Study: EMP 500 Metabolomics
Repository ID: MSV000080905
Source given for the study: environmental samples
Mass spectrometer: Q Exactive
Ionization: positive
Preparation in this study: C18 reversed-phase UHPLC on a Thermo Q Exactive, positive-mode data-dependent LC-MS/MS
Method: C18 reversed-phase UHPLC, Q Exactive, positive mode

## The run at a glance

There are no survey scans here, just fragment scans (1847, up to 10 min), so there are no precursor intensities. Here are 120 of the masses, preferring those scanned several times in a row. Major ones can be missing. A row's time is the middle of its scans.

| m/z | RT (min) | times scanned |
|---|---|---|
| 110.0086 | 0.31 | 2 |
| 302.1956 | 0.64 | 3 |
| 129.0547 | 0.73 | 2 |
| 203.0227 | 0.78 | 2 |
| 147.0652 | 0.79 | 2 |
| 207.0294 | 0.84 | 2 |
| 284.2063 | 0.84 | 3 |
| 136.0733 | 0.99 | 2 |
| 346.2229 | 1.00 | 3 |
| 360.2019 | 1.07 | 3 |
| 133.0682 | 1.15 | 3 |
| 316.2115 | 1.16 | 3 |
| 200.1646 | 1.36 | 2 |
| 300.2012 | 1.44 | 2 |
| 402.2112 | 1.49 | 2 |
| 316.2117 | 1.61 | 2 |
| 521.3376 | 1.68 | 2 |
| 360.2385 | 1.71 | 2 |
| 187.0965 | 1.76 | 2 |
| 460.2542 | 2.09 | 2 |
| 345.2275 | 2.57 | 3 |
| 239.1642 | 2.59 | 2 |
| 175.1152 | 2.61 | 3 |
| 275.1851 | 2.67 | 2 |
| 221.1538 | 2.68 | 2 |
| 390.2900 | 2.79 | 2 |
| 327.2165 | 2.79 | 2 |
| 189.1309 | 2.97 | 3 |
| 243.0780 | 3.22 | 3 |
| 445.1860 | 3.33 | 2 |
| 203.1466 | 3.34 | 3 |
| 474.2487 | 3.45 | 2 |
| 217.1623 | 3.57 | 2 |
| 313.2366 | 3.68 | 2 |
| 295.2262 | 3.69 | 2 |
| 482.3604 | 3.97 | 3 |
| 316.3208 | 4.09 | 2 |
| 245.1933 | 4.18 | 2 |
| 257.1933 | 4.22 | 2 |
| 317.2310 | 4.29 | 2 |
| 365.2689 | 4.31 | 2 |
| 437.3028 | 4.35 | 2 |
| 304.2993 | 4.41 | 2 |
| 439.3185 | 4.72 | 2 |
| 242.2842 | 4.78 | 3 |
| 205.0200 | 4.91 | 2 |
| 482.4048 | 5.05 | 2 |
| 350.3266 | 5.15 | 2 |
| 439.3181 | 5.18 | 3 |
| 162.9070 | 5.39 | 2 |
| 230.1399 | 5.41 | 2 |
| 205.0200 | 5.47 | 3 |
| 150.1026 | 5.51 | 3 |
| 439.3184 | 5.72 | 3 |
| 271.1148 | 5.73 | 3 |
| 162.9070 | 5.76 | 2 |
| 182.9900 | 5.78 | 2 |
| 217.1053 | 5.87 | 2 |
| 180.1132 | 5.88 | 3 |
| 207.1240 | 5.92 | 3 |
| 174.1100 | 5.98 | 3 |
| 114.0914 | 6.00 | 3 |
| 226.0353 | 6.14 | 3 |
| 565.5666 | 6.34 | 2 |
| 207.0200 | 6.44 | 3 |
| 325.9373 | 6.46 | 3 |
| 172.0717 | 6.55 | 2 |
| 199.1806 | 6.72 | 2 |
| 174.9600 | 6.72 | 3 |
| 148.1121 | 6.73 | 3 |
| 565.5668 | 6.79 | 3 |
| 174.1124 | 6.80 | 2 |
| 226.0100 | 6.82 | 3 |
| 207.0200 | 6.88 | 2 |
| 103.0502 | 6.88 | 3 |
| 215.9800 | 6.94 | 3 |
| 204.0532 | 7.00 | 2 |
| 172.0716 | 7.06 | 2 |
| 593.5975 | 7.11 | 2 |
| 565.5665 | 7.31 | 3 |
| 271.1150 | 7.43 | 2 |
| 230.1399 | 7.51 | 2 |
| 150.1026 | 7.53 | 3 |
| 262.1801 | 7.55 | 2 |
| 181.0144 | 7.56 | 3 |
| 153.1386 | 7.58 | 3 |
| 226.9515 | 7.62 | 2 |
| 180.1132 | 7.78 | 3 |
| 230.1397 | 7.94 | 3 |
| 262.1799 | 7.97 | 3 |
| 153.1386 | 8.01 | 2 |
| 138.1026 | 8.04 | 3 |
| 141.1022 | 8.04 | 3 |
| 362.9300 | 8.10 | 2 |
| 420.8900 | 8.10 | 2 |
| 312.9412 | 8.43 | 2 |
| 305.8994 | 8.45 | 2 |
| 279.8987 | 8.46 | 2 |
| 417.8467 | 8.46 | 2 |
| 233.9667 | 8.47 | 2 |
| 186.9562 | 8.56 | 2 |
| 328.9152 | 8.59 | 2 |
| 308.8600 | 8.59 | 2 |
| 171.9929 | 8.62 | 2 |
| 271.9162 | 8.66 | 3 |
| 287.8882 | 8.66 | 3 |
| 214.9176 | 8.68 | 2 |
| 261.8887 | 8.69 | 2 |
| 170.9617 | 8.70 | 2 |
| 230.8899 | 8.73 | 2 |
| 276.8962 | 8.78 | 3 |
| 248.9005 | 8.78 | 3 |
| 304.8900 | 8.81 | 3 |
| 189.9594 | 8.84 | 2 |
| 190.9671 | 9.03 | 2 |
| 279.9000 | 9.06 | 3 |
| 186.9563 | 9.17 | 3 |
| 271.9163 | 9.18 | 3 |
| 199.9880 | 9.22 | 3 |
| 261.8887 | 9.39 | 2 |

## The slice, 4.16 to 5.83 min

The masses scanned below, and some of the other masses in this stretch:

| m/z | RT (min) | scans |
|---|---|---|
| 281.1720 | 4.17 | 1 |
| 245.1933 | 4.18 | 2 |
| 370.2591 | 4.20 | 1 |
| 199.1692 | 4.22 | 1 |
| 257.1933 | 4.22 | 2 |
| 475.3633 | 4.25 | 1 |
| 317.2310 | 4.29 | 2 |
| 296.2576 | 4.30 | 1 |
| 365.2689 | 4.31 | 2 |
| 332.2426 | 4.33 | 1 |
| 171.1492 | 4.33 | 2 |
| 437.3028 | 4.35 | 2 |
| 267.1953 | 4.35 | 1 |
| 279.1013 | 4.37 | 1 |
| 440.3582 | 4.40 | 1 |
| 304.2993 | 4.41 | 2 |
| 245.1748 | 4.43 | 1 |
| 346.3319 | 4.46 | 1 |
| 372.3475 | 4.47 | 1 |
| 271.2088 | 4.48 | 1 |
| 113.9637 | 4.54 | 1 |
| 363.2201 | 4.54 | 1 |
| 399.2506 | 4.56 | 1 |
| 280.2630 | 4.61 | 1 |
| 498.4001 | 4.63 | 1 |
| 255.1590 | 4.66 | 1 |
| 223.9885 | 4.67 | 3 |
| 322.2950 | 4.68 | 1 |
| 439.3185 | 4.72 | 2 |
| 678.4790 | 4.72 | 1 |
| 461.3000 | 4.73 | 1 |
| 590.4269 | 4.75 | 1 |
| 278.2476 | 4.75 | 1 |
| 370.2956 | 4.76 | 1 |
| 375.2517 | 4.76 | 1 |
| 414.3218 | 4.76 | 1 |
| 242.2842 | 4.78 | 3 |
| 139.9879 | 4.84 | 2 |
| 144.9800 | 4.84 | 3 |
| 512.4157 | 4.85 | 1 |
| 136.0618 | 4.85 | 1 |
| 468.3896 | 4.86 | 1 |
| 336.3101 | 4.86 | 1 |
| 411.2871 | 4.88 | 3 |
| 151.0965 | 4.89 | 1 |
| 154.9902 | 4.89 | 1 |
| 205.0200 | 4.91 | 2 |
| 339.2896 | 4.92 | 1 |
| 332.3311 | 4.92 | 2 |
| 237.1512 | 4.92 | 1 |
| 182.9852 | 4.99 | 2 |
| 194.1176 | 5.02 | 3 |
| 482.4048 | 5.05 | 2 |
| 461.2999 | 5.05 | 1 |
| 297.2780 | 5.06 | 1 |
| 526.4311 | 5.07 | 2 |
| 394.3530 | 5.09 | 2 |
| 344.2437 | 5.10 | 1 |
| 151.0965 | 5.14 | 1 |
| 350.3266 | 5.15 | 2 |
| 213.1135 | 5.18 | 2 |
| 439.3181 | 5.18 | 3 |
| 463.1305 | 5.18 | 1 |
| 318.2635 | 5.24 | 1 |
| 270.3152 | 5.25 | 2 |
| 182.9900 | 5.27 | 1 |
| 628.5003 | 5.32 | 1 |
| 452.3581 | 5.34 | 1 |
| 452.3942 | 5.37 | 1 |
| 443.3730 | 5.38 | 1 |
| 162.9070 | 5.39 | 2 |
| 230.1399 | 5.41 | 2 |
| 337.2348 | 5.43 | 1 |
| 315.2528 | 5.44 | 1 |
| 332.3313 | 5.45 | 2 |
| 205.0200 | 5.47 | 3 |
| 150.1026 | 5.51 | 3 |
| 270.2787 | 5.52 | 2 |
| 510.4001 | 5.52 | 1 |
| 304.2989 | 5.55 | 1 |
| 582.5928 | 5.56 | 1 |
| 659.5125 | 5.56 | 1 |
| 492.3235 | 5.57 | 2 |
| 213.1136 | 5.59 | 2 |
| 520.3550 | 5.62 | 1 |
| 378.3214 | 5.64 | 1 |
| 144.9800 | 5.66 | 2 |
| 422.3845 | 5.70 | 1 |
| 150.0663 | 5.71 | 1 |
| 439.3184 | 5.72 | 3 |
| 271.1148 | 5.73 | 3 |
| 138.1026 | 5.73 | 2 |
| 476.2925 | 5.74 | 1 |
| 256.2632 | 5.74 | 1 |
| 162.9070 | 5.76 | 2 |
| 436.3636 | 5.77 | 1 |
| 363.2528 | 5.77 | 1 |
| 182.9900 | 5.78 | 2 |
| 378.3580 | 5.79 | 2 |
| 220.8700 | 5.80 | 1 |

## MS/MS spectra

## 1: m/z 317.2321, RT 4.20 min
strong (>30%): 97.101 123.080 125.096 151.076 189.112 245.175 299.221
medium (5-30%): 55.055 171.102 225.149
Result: Assigned ions: 299.221 C17H31O4+, 245.175 C13H25O4+, 189.112 C9H17O4+, 151.076 C9H11O2+, 125.096 C8H13O+, 97.101 C7H13+. Likely formula C17H32O5 ([M+H]+, ion C17H33O5+). Likely class: Fatty Acyls.

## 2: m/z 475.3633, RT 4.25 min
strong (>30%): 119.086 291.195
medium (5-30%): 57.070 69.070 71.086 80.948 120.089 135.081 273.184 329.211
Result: Low-mass fragments fit 135.081 C9H11O+, 119.086 C9H11+, 71.086 C5H11+, 69.070 C5H9+, 57.070 C4H9+. Formula candidates: C27H47N4O3+, score 0.09.

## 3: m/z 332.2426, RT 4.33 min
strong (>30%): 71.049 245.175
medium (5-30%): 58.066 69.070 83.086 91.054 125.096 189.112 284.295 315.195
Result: Assigned product ions: 245.175 C13H25O4+, 189.112 C9H17O4+, 125.096 C8H13O+, 71.049 C4H7O+. Likely formula C17H30O5 ([M+NH4]+, ion C17H34NO5+).

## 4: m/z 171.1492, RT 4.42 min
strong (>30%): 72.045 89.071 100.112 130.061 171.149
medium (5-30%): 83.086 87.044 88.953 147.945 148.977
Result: Fragments: 100.112 C6H14N+, 89.071 C3H9N2O+. Likely formula C9H18N2O ([M+H]+, ion C9H19N2O+).

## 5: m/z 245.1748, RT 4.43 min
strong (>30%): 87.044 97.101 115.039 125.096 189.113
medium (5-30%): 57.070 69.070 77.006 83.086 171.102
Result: Fragment formulas: 125.096 C8H13O+, 115.039 C5H7O3+, 97.101 C7H13+, 87.044 C4H7O2+. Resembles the [M+H]+ spectrum of Dibutyl nonanedioate (CCCCOC(=O)CCCCCCCC(=O)OCCCC, m/z 301.2373); the precursor differs by -C4H8. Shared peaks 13, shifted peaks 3. That gives C13H24O4 ([M+H]+). Treat the relationship as a lead only.

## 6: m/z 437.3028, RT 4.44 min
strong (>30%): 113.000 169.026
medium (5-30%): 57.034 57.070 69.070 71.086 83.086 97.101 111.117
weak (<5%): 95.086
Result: Fragment formulas: 169.026 C4H10O5P+, 113.000 CH6O4P+, 97.101 C7H13+. Likely formula C22H45O6P ([M+H]+, ion C22H46O6P+).
Structure candidates for C22H45O6P [M+H]+, most likely first:
CCCCCCCCC=CCCCCCCCCOCC(O)COP(=O)(O)OC (in silico), p=0.14
CCCCCCCCCCCCCCCCCC1OCC(COP(=O)(O)OC)O1 (in silico), p=0.03
none of these, p=0.83

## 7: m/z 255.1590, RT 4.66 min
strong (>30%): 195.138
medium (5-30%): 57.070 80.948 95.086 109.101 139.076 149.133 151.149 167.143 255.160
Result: Fragments: 195.138 C12H19O2+, 151.149 C11H19+, 149.133 C11H17+, 139.076 C8H11O2+, 109.101 C8H13+, 57.070 C4H9+. Composition C14H23O4+; not identified further.

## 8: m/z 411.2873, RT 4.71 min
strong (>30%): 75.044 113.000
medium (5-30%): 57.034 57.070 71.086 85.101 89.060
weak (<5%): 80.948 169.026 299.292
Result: Assigned ions: 113.000 CH6O4P+, 75.044 C3H7O2+. Tentatively mlpa(O-16:0), CCCCCCCCCCCCCCCCOCC(O)COP(=O)(O)OC or a related isomer (C20H43O6P, [M+H]+). Likely class: Glycerophospholipids.

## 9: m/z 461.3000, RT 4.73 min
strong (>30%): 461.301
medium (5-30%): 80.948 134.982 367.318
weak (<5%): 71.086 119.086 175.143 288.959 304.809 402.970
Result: Tentative composition C22H47NaO6P+.
Structure candidates for C22H47O6P [M+Na]+, most likely first:
CCCCCCCCCCCCCCCCOCC(COCC)OP(=O)(O)OC, p=0.46
mLPA(O-18:0), CCCCCCCCCCCCCCCCCCOCC(O)COP(=O)(O)OC, p=0.25
none of these, p=0.29

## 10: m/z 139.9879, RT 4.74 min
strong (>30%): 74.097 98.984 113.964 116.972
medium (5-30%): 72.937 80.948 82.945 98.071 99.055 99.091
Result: Reads as inorganic or metal-containing ion. This scan alone may not settle the call.

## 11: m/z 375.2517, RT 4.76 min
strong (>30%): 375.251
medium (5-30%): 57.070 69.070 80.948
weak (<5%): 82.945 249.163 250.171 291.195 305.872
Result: Tentative composition C23H35O4+. This scan alone may not settle the call.

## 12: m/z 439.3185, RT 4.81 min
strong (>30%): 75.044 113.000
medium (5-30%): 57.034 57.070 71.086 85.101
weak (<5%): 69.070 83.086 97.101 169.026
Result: Peaks explained: 113.000 CH6O4P+, 75.044 C3H7O2+, 57.070 C4H9+. Tentatively mLPA(O-18:0), CCCCCCCCCCCCCCCCCCOCC(O)COP(=O)(O)OC or a related isomer (C22H47O6P, [M+H]+). Likely class: Glycerophospholipids.

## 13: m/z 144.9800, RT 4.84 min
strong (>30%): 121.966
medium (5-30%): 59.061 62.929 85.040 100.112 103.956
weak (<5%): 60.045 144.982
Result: No annotation.

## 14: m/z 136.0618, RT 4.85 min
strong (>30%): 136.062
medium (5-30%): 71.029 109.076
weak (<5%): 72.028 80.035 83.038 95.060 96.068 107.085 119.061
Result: Composition C5H6N5+; not identified further. This scan alone may not settle the call.

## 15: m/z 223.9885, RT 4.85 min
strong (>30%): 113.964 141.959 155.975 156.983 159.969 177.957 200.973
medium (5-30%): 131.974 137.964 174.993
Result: Reads as inorganic or metal-containing ion.

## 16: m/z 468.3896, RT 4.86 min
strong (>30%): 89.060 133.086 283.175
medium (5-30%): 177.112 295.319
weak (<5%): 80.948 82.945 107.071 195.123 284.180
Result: Likely formula C24H50O7 ([M+NH4]+, ion C24H54NO7+). Likely class: Organooxygen compounds.
Structure candidates for C24H50O7 [M+NH4]+, most likely first:
Hexaethylene glycol monododecyl ether, CCCCCCCCCCCCOCCOCCOCCOCCOCCOCCO, p=0.15
CCCCCCCCCCC(C)OCCOCCOCCOCCOCCOCCO (in silico), p=0.05
CCCCCCCC(CCCC)OCCOCCOCCOCCOCCOCCO, p=0.04
none of these, p=0.76

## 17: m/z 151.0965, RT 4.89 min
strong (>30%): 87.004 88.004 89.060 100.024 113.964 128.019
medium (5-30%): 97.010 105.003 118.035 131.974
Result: Composition C6H15O4+; not identified further. Some main peaks are unassigned, so the spectrum may be mixed.

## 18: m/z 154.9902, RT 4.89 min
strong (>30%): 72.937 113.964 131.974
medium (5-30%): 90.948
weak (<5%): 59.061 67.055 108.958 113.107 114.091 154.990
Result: Reads as inorganic or metal-containing ion.

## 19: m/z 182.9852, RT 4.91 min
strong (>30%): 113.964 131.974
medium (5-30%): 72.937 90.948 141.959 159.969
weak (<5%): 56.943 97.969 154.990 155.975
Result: Reads as inorganic or metal-containing ion.

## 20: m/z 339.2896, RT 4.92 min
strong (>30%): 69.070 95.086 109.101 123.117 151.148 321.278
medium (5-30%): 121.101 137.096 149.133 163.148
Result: Level 3: related to FA 18:2;O, with +C3H6 (+42.0470 Da). 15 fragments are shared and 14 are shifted. That gives C21H38O3 ([M+H]+). The formula is firmer than the structure.

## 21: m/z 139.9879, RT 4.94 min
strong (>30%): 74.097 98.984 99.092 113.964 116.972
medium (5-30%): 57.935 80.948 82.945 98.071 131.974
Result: Reads as inorganic or metal-containing ion. This scan alone may not settle the call.

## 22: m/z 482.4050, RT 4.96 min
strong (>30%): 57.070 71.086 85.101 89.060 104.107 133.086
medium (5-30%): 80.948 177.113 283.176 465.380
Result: Precursor loses NH3 to 465.380. Assigned ions: 283.176 C12H27O7+, 85.101 C6H13+, 71.086 C5H11+, 57.070 C4H9+. Tentative composition C25H56NO7+.

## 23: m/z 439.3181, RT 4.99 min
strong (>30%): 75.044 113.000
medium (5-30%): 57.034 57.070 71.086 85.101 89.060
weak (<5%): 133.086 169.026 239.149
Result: Assigned product ions: 113.000 CH6O4P+, 75.044 C3H7O2+. Tentatively mLPA(O-18:0), CCCCCCCCCCCCCCCCCCOCC(O)COP(=O)(O)OC or a related isomer (C22H47O6P, [M+H]+). Likely class: Glycerophospholipids.

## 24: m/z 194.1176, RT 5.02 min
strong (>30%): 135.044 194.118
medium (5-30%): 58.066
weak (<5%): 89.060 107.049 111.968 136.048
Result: Precursor loses C3H9N to 135.044. Assigned product ions: 135.044 C8H7O2+, 107.049 C7H7O+, 58.066 C3H8N+. Likely formula C11H16NO2 ([M]+, ion C11H16NO2+).
Structure candidates for C11H16NO2 [M]+, most likely first:
(4-carboxyphenyl)methyl-trimethylazanium, C[N+](C)(C)Cc1ccc(C(=O)O)cc1, p=0.57
(3-carboxyphenyl)methyl-trimethylazanium, C[N+](C)(C)Cc1cccc(C(=O)O)c1, p=0.06
none of these, p=0.37

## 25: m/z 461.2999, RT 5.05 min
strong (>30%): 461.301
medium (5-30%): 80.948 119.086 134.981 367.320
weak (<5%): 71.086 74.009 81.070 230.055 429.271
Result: Low-mass fragments fit 119.086 C9H11+, 81.070 C6H9+, 71.086 C5H11+.

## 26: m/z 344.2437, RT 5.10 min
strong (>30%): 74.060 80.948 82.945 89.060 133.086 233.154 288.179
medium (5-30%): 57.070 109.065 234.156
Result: Likely formula C18H33NO5 ([M+H]+, ion C18H34NO5+). This scan alone may not settle the call.

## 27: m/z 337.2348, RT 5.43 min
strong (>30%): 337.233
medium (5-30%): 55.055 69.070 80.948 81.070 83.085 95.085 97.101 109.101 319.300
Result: Low-mass fragments fit 109.101 C8H13+, 95.085 C7H11+, 83.085 C6H11+, 81.070 C6H9+, 69.070 C5H9+.

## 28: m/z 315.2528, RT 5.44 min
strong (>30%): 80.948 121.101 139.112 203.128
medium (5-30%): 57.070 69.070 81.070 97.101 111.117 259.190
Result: Fragment formulas: 203.128 C10H19O4+, 139.112 C9H15O+. Tentative: Dibutyl sebacate (C18H34O4, [M+H]+), CCCCOC(=O)CCCCCCCCC(=O)OCCCC, or a close isomer.

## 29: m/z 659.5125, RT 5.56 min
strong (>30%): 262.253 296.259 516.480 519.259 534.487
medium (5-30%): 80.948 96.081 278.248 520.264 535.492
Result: Assigned product ions: 534.487 C34H64NO3+, 262.253 C18H32N+. Probably PE-Cer 34:2;O2, C36H71N2O6P, as [M+H]+.

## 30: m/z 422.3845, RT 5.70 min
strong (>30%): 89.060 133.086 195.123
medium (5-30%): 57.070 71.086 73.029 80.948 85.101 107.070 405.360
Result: Precursor loses NH3 to 405.360. Fragment formulas: 195.123 C8H19O5+, 71.086 C5H11+, 57.070 C4H9+. [M+NH4]+ of C23H48O5; probably 2-[2-[2-(2-pentadecoxyethoxy)ethoxy]ethoxy]ethanol, CCCCCCCCCCCCCCCOCCOCCOCCOCCO or a near isomer. Likely class: Organooxygen compounds.

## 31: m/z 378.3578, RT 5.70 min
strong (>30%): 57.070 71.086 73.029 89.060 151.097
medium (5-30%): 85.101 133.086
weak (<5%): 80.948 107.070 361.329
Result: Peaks explained: 151.097 C6H15O4+, 57.070 C4H9+. [M+NH4]+ of C21H44O4; probably 2-[2-(2-pentadecoxyethoxy)ethoxy]ethanol, CCCCCCCCCCCCCCCOCCOCCOCCO or a near isomer.

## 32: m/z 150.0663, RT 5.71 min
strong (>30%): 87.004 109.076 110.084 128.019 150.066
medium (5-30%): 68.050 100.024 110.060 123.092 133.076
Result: Tentative composition C7H8N3O+. May be an in-source fragment.

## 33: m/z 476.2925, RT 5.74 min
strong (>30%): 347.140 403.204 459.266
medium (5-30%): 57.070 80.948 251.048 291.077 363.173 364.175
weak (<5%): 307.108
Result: Precursor loses NH3 to 459.266. Formula candidates: C27H43NO4P+, score 0.78; C29H38N3O3+, score 0.19. If C27H43NO4P+: assigned product ions: 459.266 C27H40O4P+, 403.204 C23H32O4P+, 347.140 C19H24O4P+, 291.077 C15H16O4P+.

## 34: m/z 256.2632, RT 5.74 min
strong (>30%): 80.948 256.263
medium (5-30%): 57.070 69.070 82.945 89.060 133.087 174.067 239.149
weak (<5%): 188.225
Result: Composition C16H34NO+; not identified further. This scan alone may not settle the call.

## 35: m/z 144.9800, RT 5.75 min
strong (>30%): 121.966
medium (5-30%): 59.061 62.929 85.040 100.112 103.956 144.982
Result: Reads as inorganic or metal-containing ion. This scan alone may not settle the call.

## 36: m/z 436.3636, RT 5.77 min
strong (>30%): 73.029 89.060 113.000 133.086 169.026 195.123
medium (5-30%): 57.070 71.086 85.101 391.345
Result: Fragment formulas: 195.123 C8H19O5+, 73.029 C3H5O2+, 57.070 C4H9+. Likely formula C23H46O6 ([M+NH4]+, ion C23H50NO6+).

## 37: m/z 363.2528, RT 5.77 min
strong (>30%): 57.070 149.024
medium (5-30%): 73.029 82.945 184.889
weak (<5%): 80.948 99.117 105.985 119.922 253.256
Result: Fragment formulas: 149.024 C8H5O3+, 57.070 C4H9+. Tentatively Diheptyl phthalate, CCCCCCCOC(=O)c1ccccc1C(=O)OCCCCCCC or a related isomer (C22H34O4, [M+H]+). Likely class: Benzene and substituted derivatives.

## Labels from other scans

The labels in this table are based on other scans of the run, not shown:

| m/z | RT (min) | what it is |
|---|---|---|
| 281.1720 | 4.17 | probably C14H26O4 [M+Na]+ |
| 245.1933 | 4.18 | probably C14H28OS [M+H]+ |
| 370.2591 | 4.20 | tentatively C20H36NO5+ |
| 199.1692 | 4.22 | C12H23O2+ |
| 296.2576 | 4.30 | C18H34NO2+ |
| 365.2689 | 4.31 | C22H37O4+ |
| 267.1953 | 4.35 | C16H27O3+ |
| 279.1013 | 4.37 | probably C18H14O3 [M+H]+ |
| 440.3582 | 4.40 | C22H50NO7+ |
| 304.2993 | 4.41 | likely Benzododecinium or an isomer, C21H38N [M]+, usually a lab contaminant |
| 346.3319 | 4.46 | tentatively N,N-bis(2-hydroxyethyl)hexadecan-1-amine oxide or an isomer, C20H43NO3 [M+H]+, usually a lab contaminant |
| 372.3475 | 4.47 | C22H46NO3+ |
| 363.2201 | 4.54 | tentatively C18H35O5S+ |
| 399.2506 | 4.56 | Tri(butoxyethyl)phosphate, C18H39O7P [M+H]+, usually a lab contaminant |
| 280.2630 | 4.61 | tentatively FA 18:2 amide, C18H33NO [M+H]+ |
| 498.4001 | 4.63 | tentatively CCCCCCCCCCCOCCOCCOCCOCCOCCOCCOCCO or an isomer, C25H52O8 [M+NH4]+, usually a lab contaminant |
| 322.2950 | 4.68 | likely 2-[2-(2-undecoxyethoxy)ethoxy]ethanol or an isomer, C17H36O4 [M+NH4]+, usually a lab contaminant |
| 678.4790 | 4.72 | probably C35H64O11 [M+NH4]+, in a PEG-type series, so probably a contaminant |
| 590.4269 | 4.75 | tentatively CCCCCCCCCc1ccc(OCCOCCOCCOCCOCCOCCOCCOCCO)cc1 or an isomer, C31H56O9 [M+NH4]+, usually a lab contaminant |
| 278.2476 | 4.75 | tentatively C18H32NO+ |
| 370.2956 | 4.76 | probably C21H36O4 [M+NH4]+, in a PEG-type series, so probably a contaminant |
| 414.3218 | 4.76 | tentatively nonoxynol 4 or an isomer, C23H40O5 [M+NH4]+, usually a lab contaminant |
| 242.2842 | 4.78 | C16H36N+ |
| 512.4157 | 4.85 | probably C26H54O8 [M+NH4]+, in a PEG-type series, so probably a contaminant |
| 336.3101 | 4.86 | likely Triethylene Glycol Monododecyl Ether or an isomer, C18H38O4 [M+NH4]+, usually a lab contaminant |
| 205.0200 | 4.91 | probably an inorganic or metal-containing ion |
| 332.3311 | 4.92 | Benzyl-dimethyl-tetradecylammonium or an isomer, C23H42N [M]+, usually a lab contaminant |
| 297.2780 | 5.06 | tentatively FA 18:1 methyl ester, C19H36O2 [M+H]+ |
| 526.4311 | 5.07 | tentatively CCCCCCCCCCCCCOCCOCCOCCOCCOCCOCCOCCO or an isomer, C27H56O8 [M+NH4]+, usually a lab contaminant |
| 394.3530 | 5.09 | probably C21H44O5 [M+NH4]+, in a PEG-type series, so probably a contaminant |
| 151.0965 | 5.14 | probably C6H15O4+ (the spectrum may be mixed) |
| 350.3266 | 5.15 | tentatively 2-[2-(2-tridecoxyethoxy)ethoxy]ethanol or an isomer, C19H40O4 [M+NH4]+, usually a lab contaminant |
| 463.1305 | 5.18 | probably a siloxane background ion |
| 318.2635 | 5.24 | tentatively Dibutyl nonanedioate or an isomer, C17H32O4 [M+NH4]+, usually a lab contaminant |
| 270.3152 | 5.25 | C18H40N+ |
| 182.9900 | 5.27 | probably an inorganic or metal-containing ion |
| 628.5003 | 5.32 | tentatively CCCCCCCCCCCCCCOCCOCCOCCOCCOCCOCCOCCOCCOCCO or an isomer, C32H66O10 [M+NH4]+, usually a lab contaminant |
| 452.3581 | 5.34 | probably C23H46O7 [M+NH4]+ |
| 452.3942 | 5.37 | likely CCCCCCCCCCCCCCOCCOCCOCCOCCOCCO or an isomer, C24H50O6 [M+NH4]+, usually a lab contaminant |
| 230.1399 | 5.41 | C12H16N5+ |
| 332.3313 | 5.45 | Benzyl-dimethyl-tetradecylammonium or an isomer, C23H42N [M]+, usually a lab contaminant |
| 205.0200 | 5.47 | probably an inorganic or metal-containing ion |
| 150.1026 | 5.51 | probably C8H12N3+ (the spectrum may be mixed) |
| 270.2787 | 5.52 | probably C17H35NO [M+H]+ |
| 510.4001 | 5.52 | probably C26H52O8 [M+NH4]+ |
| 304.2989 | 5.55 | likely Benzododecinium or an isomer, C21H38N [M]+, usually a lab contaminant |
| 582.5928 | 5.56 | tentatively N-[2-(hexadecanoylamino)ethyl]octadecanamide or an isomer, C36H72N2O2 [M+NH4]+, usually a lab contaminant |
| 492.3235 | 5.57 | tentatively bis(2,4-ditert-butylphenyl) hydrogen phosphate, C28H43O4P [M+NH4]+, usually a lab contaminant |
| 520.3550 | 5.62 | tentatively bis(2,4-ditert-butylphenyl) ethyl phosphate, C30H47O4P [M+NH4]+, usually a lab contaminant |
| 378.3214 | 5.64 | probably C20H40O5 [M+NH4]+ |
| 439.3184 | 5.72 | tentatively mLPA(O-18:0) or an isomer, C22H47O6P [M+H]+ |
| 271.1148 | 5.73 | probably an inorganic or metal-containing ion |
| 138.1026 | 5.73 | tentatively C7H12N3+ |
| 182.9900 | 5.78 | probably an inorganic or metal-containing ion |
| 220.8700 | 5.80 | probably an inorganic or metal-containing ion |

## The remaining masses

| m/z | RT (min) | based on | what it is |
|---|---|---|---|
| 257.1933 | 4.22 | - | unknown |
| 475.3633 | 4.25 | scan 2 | unknown |
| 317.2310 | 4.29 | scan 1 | probably C17H32O5 [M+H]+ |
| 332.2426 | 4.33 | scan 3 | probably C17H30O5 [M+NH4]+ |
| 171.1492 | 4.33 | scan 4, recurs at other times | probably C9H18N2O [M+H]+ (perhaps background, or a peak's tail) |
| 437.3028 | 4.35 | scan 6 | probably C22H45O6P [M+H]+ |
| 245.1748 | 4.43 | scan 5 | probably C13H24O4 [M+H]+ |
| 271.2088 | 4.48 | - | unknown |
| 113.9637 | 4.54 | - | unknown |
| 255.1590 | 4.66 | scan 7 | C14H23O4+ |
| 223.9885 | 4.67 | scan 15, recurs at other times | probably an inorganic or metal-containing ion (perhaps background, or a peak's tail) |
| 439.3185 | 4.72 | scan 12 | tentatively mLPA(O-18:0) or an isomer, C22H47O6P [M+H]+ |
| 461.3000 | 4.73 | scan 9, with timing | probably [M+Na]+ of the molecule that gives 439.3185 (tentatively mLPA(O-18:0) or an isomer) |
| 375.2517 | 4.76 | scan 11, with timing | tentatively C23H35O4+, though it may just be [M+Na]+ of the molecule that gives 370.2956 (C21H36O4) |
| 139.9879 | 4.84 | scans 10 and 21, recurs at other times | probably an inorganic or metal-containing ion (perhaps background, or a peak's tail) |
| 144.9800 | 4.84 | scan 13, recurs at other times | unknown (perhaps background, or a peak's tail) |
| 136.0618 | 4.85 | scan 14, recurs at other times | probably C5H6N5+ (perhaps background, or a peak's tail) |
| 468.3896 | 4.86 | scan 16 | probably C24H50O7 [M+NH4]+, in a PEG-type series, so probably a contaminant |
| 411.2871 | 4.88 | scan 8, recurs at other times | tentatively mlpa(O-16:0) or an isomer, C20H43O6P [M+H]+ (perhaps background, or a peak's tail) |
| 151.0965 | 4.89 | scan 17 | probably C6H15O4+ (the spectrum may be mixed) |
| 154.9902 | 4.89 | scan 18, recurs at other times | probably an inorganic or metal-containing ion (perhaps background, or a peak's tail) |
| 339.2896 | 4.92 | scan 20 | probably C21H38O3 [M+H]+ |
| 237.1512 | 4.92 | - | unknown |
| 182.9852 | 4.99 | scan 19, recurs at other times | probably an inorganic or metal-containing ion (perhaps background, or a peak's tail) |
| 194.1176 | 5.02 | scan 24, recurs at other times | probably C11H16NO2 [M]+ (perhaps background, or a peak's tail) |
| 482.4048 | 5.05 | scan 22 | tentatively C25H56NO7+, in a PEG-type series, so probably a contaminant |
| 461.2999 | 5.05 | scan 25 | unknown |
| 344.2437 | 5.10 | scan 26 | probably C18H33NO5 [M+H]+ |
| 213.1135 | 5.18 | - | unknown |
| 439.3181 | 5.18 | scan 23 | tentatively mLPA(O-18:0) or an isomer, C22H47O6P [M+H]+ |
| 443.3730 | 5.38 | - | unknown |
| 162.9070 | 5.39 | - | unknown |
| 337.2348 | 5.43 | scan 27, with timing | probably [M+Na]+ of the molecule that gives 315.2528 (tentatively Dibutyl sebacate or an isomer), usually a lab contaminant |
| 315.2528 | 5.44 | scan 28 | tentatively Dibutyl sebacate or an isomer, C18H34O4 [M+H]+, usually a lab contaminant |
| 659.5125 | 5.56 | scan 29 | likely PE-Cer 34:2;O2, C36H71N2O6P [M+H]+ |
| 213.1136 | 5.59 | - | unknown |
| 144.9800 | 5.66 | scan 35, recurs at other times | probably an inorganic or metal-containing ion (perhaps background, or a peak's tail) |
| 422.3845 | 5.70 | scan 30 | likely 2-[2-[2-(2-pentadecoxyethoxy)ethoxy]ethoxy]ethanol or an isomer, C23H48O5 [M+NH4]+, usually a lab contaminant |
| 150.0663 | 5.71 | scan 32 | tentatively C7H8N3O+ |
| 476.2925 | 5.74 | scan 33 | unknown |
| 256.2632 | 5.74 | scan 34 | probably C16H34NO+ |
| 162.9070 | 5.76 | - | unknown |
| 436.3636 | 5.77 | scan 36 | probably C23H46O6 [M+NH4]+ |
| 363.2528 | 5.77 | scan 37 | tentatively Diheptyl phthalate or an isomer, C22H34O4 [M+H]+, usually a lab contaminant |
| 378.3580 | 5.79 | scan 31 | likely 2-[2-(2-pentadecoxyethoxy)ethoxy]ethanol or an isomer, C21H44O4 [M+NH4]+, usually a lab contaminant |

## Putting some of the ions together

- At 4.72 min, 2 masses probably come from one molecule, tentatively mLPA(O-18:0) or an isomer (C22H47O6P): 439.3185 [M+H]+ and 461.3000 [M+Na]+.
- At 5.44 min, 2 masses probably come from one molecule, tentatively Dibutyl sebacate or an isomer (C18H34O4), usually a lab contaminant: 315.2528 [M+H]+ and 337.2348 [M+Na]+.